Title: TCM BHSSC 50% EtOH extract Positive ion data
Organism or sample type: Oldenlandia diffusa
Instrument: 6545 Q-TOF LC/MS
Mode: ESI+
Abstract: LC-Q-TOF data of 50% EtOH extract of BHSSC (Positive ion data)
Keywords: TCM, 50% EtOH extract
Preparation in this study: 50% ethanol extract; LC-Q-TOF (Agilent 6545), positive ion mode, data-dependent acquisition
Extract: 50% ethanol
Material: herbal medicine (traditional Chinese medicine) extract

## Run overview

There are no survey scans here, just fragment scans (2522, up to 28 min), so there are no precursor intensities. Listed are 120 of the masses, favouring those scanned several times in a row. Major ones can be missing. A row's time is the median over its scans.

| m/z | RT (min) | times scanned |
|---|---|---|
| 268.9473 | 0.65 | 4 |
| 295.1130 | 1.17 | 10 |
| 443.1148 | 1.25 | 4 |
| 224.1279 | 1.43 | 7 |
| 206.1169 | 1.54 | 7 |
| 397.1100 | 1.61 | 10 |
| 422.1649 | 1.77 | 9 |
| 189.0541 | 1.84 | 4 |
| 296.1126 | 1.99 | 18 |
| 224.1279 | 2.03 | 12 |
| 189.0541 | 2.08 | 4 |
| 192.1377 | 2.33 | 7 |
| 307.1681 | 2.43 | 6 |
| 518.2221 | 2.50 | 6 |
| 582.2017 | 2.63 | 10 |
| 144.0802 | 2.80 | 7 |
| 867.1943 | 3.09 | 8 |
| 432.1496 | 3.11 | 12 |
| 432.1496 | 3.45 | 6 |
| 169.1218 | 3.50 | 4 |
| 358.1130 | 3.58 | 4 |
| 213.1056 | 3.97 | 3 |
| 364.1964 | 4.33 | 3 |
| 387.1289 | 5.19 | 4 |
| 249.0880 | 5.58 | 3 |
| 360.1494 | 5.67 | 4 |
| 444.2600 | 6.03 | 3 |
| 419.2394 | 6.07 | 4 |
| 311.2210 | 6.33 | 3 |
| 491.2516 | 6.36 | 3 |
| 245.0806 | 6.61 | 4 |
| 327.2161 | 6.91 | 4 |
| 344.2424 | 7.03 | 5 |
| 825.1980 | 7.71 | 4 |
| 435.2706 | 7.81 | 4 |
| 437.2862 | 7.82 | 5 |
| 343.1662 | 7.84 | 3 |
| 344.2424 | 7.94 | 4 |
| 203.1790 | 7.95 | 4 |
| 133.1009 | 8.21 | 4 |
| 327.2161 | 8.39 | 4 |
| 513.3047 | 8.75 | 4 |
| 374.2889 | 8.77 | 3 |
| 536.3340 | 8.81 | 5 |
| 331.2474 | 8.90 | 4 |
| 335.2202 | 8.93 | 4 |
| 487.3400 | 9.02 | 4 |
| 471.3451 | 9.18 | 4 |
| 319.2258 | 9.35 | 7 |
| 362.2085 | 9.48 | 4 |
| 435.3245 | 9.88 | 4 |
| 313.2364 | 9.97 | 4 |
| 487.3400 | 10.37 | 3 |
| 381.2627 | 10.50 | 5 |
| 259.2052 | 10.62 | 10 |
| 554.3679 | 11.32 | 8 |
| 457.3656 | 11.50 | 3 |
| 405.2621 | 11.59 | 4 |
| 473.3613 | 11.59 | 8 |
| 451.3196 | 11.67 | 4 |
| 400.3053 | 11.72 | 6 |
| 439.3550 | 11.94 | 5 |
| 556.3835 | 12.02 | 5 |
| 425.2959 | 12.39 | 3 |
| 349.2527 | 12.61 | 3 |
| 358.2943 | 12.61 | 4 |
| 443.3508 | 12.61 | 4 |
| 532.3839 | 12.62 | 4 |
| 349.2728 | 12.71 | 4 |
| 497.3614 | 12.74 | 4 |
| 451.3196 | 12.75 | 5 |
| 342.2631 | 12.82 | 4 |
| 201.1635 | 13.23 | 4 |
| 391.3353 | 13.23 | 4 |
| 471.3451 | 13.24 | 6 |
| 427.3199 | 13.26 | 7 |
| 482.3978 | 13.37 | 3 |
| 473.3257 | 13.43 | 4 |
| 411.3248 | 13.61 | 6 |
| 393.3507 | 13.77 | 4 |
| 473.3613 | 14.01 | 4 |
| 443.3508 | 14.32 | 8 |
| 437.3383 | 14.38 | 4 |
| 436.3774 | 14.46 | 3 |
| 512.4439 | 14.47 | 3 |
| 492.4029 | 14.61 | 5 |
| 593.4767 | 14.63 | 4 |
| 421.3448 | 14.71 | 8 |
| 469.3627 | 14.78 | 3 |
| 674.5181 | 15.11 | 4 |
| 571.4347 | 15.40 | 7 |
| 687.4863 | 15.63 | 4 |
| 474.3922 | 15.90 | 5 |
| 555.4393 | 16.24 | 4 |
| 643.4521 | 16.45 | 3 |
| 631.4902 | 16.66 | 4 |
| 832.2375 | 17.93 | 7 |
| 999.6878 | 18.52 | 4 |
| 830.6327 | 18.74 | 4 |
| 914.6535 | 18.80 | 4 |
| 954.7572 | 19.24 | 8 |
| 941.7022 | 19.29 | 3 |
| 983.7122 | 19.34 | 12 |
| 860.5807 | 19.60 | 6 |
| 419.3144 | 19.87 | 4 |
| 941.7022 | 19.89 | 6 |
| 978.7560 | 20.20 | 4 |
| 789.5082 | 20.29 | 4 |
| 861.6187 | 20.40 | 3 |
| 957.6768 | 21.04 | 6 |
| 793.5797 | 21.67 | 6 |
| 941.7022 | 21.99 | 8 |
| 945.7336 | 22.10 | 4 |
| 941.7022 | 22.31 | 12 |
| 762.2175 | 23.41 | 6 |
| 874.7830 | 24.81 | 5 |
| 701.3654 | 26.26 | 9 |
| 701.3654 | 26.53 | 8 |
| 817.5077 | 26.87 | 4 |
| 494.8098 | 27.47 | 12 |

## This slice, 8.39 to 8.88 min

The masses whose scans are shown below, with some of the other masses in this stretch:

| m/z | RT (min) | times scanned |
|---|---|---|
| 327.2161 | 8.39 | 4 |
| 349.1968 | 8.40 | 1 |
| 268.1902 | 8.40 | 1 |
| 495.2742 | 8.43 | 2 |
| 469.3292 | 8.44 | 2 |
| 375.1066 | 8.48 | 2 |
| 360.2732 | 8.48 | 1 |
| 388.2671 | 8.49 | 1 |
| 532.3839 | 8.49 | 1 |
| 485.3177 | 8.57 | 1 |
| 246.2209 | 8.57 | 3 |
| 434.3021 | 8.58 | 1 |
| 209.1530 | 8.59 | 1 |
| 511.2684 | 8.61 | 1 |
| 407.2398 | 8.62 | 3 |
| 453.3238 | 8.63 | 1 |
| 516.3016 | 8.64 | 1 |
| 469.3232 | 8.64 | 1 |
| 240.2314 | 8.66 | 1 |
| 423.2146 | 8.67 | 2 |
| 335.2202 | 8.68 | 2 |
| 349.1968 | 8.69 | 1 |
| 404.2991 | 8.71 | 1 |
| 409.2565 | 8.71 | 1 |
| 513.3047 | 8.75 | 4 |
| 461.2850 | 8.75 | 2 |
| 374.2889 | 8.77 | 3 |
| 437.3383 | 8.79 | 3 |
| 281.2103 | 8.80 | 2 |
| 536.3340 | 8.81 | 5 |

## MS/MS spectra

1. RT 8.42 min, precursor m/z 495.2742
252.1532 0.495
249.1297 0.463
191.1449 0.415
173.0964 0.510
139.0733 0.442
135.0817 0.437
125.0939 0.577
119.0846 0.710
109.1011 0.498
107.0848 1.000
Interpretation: Low-mass fragments fit 109.1011 C8H13+. No confident formula. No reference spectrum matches.

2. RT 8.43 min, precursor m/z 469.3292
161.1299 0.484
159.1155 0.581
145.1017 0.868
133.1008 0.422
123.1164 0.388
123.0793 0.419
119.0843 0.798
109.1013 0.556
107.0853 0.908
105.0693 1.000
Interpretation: Best ion formula, uncertain: C30H45O4+.
Fragment ions:
  105.0693 C8H9+
  107.0853 C8H11+
  109.1013 C8H13+
  119.0843 C9H11+
  123.0793 C8H11O+
  123.1164 C9H15+
  145.1017 C11H13+
  159.1155 C12H15+

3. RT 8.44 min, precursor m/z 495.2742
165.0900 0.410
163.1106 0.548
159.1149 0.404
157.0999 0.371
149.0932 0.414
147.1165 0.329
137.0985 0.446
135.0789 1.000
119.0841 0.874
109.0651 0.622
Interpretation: Best ion formula, uncertain: C30H39O6+.
Fragment ions:
  109.0651 C7H9O+
  119.0841 C9H11+
  135.0789 C9H11O+
  147.1165 C11H15+
  157.0999 C12H13+
  159.1149 C12H15+
  163.1106 C11H15O+
  165.0900 C10H13O2+

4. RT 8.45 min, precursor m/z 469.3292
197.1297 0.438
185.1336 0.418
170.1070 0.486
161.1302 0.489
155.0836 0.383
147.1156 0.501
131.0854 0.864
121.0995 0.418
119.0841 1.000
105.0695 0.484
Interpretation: Best ion formula, uncertain: C30H45O4+.
Fragment ions:
  105.0695 C8H9+
  119.0841 C9H11+
  131.0854 C10H11+
  147.1156 C11H15+
  155.0836 C12H11+

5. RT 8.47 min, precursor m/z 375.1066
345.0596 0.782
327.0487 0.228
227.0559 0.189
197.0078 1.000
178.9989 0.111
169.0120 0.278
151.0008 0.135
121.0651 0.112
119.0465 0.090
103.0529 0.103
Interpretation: Level 3: C19H18O8 | [M+H]+ | skullcapflavone II or isomer | COc1cccc(O)c1-c1cc(=O)c2c(O)c(OC)c(OC)c(OC)c2o1.
Fragment ions:
  103.0529 C8H7+
  121.0651 C8H9O+
  169.0120 C7H5O5+
  197.0078 C8H5O6+
  227.0559 C10H11O6+
  327.0487 C17H11O7+
  345.0596 C17H13O8+ (loss of C2H6)

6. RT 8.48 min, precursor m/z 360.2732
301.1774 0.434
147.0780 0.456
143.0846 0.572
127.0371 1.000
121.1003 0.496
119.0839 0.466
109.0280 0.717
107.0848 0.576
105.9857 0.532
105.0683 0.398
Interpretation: No confident formula. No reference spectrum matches.

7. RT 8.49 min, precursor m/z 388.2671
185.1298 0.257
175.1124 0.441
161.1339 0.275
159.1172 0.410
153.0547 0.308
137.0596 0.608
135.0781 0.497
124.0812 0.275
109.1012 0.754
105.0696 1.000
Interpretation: Low-mass fragments fit 159.1172 C12H15+, 109.1012 C8H13+, 105.0696 C8H9+. No confident formula. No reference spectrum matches.

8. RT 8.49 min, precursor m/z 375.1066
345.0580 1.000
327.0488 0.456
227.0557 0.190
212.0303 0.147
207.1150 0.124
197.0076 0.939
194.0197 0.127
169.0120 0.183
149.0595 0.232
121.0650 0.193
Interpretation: Formula C19H18O8, ion [M+H]+. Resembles skullcapflavone II (COc1cccc(O)c1-c1cc(=O)c2c(O)c(OC)c(OC)c(OC)c2o1) but not peak for peak; possibly an isomer.
Fragment ions:
  121.0650 C8H9O+
  149.0595 C9H9O2+
  169.0120 C7H5O5+
  197.0076 C8H5O6+
  227.0557 C10H11O6+
  327.0488 C17H11O7+
  345.0580 C17H13O8+ (loss of C2H6)

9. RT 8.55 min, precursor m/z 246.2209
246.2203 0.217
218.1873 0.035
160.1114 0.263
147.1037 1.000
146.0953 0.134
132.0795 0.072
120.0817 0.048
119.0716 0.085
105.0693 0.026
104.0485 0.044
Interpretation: C17H28N+; most likely C17H27N as [M+H]+. No structure assigned. Likely class: Pyridines and derivatives.
Fragment ions:
  104.0485 C7H6N+
  120.0817 C8H10N+
  132.0795 C9H10N+
  146.0953 C10H12N+
  160.1114 C11H14N+ (loss of C6H14)
  246.2203 C17H28N+ (precursor)
Chance of each structure for C17H27N [M+H]+:
  CCCCCCCCc1ccc2c(n1)CCCC2 (in silico): 0.09
  1-octyl-5,6,7,8-tetrahydroisoquinoline, CCCCCCCCc1nccc2c1CCCC2: 0.08
  not listed: 0.83

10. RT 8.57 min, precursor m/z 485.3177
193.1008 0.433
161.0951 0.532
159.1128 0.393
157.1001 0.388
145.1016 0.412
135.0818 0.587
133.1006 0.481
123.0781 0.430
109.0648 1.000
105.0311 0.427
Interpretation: Low-mass fragments fit 145.1016 C11H13+. No confident formula. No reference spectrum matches.

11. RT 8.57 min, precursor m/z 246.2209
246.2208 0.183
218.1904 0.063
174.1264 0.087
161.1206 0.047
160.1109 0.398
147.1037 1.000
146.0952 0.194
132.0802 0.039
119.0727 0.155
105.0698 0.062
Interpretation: C17H28N+; most likely C17H27N as [M+H]+. No structure assigned.
Fragment ions:
  105.0698 C8H9+
  146.0952 C10H12N+
  160.1109 C11H14N+ (loss of C6H14)
  174.1264 C12H16N+ (loss of C5H12)
  218.1904 C15H24N+ (loss of C2H4)
  246.2208 C17H28N+ (precursor)
Chance of each structure for C17H27N [M+H]+:
  CCCCCCCCc1ccc2c(n1)CCCC2 (in silico): 0.09
  1-octyl-5,6,7,8-tetrahydroisoquinoline, CCCCCCCCc1nccc2c1CCCC2: 0.08
  not listed: 0.83

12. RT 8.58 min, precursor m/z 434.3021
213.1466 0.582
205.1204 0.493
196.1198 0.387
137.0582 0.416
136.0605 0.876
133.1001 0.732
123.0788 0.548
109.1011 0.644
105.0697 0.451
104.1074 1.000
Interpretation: Low-mass fragments fit 109.1011 C8H13+, 105.0697 C8H9+, 104.1074 C5H14NO+. Commonly read as 104.1074 (choline), though other structures fit. No confident formula. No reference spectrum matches.

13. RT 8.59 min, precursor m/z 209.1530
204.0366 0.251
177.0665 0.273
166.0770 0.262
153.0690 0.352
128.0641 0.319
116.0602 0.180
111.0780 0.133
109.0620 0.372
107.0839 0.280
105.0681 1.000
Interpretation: C13H21O2+; most likely C13H20O2 as [M+H]+. No structure assigned. Much of the strong signal is not assigned to this ion.

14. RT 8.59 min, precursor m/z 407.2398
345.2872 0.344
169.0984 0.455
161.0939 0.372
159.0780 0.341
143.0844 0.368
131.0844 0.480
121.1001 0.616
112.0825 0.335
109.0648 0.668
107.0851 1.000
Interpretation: Low-mass fragments fit 107.0851 C8H11+. Candidate ion formulas, none certain: C21H36NaO6+, score 0.11. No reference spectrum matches.

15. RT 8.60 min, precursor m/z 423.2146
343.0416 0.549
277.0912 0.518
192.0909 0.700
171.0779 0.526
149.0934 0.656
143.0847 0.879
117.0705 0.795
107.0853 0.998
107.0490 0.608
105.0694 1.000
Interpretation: Low-mass fragments fit 117.0705 C9H9+, 107.0853 C8H11+, 105.0694 C8H9+. No confident formula. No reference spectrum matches.

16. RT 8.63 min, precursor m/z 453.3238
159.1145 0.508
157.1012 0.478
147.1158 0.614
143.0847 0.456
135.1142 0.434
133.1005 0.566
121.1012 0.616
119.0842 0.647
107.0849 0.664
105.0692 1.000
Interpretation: Low-mass fragments fit 157.1012 C12H13+. No confident formula. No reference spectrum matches.

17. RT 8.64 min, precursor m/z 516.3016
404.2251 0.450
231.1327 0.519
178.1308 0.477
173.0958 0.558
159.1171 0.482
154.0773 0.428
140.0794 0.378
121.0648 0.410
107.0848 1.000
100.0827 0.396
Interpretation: Low-mass fragments fit 159.1171 C12H15+. No confident formula. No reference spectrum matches.

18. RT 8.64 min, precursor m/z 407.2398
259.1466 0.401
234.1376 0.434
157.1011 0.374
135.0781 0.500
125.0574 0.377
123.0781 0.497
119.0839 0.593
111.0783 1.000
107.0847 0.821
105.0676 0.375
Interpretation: Low-mass fragments fit 157.1011 C12H13+. No confident formula. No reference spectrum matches.

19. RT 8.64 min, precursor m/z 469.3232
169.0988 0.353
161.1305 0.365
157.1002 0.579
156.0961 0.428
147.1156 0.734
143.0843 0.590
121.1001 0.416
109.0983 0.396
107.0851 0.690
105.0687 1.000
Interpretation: Low-mass fragments fit 107.0851 C8H11+. No confident formula. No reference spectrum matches.

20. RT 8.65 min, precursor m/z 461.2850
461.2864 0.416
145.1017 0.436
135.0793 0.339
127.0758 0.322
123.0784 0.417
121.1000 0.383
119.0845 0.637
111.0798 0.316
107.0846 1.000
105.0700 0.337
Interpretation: Low-mass fragments fit 145.1017 C11H13+, 127.0758 C7H11O2+, 105.0700 C8H9+. No confident formula. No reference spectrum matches.

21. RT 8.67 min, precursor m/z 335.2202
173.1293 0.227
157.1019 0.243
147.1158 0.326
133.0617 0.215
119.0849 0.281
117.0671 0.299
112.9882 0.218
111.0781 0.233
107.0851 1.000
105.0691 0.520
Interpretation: C20H31O4+; most likely C20H30O4 as [M+H]+. No structure assigned.
Fragment ions:
  105.0691 C8H9+
  107.0851 C8H11+
  119.0849 C9H11+
  147.1158 C11H15+
  157.1019 C12H13+
Chance of each structure for C20H30O4 [M+H]+:
  C=CC1(C)CC(O)C2(CCC3C(C)(C(=O)O)CCCC3(C)C2=O)C1: 0.40
  not listed: 0.60

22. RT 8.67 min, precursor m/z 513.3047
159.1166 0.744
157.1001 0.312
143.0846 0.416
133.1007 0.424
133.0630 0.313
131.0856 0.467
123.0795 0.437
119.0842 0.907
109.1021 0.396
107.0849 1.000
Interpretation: Best ion formula, uncertain: C27H45O9+.
Fragment ions:
  107.0849 C8H11+
  109.1021 C8H13+
  119.0842 C9H11+
  123.0795 C8H11O+
  131.0856 C10H11+
  133.0630 C9H9O+
  143.0846 C11H11+
  157.1001 C12H13+
  159.1166 C12H15+

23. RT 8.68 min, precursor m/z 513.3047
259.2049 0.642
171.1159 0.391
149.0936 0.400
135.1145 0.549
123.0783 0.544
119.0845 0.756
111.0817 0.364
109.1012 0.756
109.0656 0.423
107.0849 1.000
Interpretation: Best ion formula, uncertain: C27H45O9+. This scan alone may not settle the call.
Fragment ions:
  107.0849 C8H11+
  109.0656 C7H9O+
  109.1012 C8H13+
  119.0845 C9H11+
  171.1159 C13H15+
  259.2049 C18H27O+

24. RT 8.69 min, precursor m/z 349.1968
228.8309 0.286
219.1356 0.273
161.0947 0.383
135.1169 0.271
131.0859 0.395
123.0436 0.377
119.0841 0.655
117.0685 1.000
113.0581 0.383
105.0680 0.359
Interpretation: Low-mass fragments fit 135.1169 C10H15+, 131.0859 C10H11+. Candidate ion formulas, none certain: C15H29N2O7+, score 0.17. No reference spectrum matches.

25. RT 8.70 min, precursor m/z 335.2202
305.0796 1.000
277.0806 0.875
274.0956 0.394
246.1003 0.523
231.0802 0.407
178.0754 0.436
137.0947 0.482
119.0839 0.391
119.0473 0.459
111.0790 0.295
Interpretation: Best ion formula, uncertain: C20H31O4+. This scan alone may not settle the call. Much of the strong signal is not assigned to this ion.

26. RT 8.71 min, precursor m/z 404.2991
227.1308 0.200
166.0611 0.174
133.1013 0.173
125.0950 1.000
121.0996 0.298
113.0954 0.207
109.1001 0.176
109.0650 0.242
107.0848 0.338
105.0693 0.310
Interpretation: Low-mass fragments fit 105.0693 C8H9+. No confident formula. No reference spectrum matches.

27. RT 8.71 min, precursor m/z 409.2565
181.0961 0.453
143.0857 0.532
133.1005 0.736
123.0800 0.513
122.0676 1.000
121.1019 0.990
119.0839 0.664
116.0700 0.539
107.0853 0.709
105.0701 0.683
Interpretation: Low-mass fragments fit 143.0857 C11H11+, 116.0700 C5H10NO2+, 107.0853 C8H11+, 105.0701 C8H9+. No confident formula. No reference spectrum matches.

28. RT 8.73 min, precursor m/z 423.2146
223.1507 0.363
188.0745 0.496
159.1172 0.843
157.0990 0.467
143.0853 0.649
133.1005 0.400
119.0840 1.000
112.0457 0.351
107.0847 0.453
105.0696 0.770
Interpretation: Low-mass fragments fit 159.1172 C12H15+, 143.0853 C11H11+, 105.0696 C8H9+. No confident formula. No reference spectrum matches.

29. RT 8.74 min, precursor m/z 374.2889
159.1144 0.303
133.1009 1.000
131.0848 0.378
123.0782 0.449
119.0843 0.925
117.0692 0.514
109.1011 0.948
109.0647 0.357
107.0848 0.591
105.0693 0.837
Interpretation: Best ion formula, uncertain: C20H40NO5+.
Fragment ions:
  105.0693 C8H9+
  107.0848 C8H11+
  109.0647 C7H9O+
  109.1011 C8H13+
  117.0692 C9H9+
  119.0843 C9H11+
  131.0848 C10H11+

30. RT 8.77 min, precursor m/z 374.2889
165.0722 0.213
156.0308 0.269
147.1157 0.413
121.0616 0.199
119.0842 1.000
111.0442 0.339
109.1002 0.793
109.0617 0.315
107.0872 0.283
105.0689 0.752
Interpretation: Best ion formula, uncertain: C20H40NO5+.
Fragment ions:
  105.0689 C8H9+
  109.1002 C8H13+
  111.0442 C6H7O2+
  119.0842 C9H11+
  147.1157 C11H15+

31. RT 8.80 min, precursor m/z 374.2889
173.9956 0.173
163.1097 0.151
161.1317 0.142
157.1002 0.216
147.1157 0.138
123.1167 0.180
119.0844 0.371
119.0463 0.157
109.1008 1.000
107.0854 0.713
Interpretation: Best ion formula, uncertain: C20H40NO5+.
Fragment ions:
  107.0854 C8H11+
  109.1008 C8H13+
  119.0844 C9H11+
  123.1167 C9H15+
  147.1157 C11H15+
  157.1002 C12H13+
  161.1317 C12H17+
Chance of each structure for C20H36O5 [M+NH4]+:
  PGF1alpha (LMFA03010137), CCCCCC(O)C=CC1C(O)CC(O)C1CCCCCCC(=O)O: 0.18
  not listed: 0.82

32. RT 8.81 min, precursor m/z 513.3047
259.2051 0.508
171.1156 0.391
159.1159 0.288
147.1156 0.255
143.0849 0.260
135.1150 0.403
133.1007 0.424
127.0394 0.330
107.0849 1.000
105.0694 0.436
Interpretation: Best ion formula, uncertain: C27H45O9+.
Fragment ions:
  105.0694 C8H9+
  107.0849 C8H11+
  127.0394 C6H7O3+
  135.1150 C10H15+
  143.0849 C11H11+
  147.1156 C11H15+
  159.1159 C12H15+
  171.1156 C13H15+
  259.2051 C18H27O+

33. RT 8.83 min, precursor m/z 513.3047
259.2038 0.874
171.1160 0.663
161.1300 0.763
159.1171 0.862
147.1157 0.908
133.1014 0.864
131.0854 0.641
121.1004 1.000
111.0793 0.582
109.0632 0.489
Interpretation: Best ion formula, uncertain: C27H45O9+.
Fragment ions:
  109.0632 C7H9O+
  111.0793 C7H11O+
  131.0854 C10H11+
  147.1157 C11H15+
  159.1171 C12H15+
  171.1160 C13H15+
  259.2038 C18H27O+

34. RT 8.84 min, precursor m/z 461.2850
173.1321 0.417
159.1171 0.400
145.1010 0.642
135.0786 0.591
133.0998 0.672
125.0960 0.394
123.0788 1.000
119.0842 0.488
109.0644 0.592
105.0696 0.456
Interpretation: Low-mass fragments fit 173.1321 C13H17+, 159.1171 C12H15+, 145.1010 C11H13+, 105.0696 C8H9+. No confident formula. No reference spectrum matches.

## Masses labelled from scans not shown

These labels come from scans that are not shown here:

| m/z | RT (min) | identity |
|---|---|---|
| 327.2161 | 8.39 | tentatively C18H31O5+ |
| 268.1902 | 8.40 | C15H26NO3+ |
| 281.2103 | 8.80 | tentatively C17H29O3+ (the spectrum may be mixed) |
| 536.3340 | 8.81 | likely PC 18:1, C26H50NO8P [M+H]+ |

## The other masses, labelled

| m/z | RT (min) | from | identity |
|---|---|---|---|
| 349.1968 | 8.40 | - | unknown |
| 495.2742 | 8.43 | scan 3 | tentatively C30H39O6+ |
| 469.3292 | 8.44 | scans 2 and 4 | tentatively C30H45O4+ |
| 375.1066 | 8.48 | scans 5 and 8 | tentatively skullcapflavone II or an isomer, C19H18O8 [M+H]+ |
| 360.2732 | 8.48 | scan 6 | unknown |
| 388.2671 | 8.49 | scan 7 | unknown |
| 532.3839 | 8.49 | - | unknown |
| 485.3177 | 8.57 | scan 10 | unknown |
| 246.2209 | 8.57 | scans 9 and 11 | probably C17H27N [M+H]+ |
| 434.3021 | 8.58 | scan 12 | unknown |
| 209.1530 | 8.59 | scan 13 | probably C13H20O2 [M+H]+ (the spectrum may be mixed) |
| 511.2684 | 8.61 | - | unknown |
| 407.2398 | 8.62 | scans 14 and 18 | unknown |
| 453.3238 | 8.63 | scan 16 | unknown |
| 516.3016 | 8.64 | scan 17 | unknown |
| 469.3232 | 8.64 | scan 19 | unknown |
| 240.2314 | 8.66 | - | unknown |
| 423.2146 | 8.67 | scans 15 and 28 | unknown |
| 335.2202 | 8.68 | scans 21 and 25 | probably C20H30O4 [M+H]+ |
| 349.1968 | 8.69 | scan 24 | unknown |
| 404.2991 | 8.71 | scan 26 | unknown |
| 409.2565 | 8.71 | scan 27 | unknown |
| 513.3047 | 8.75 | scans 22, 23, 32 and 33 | tentatively C27H45O9+ |
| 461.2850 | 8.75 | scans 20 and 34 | unknown |
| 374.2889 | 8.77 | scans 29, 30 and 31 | tentatively C20H40NO5+ |
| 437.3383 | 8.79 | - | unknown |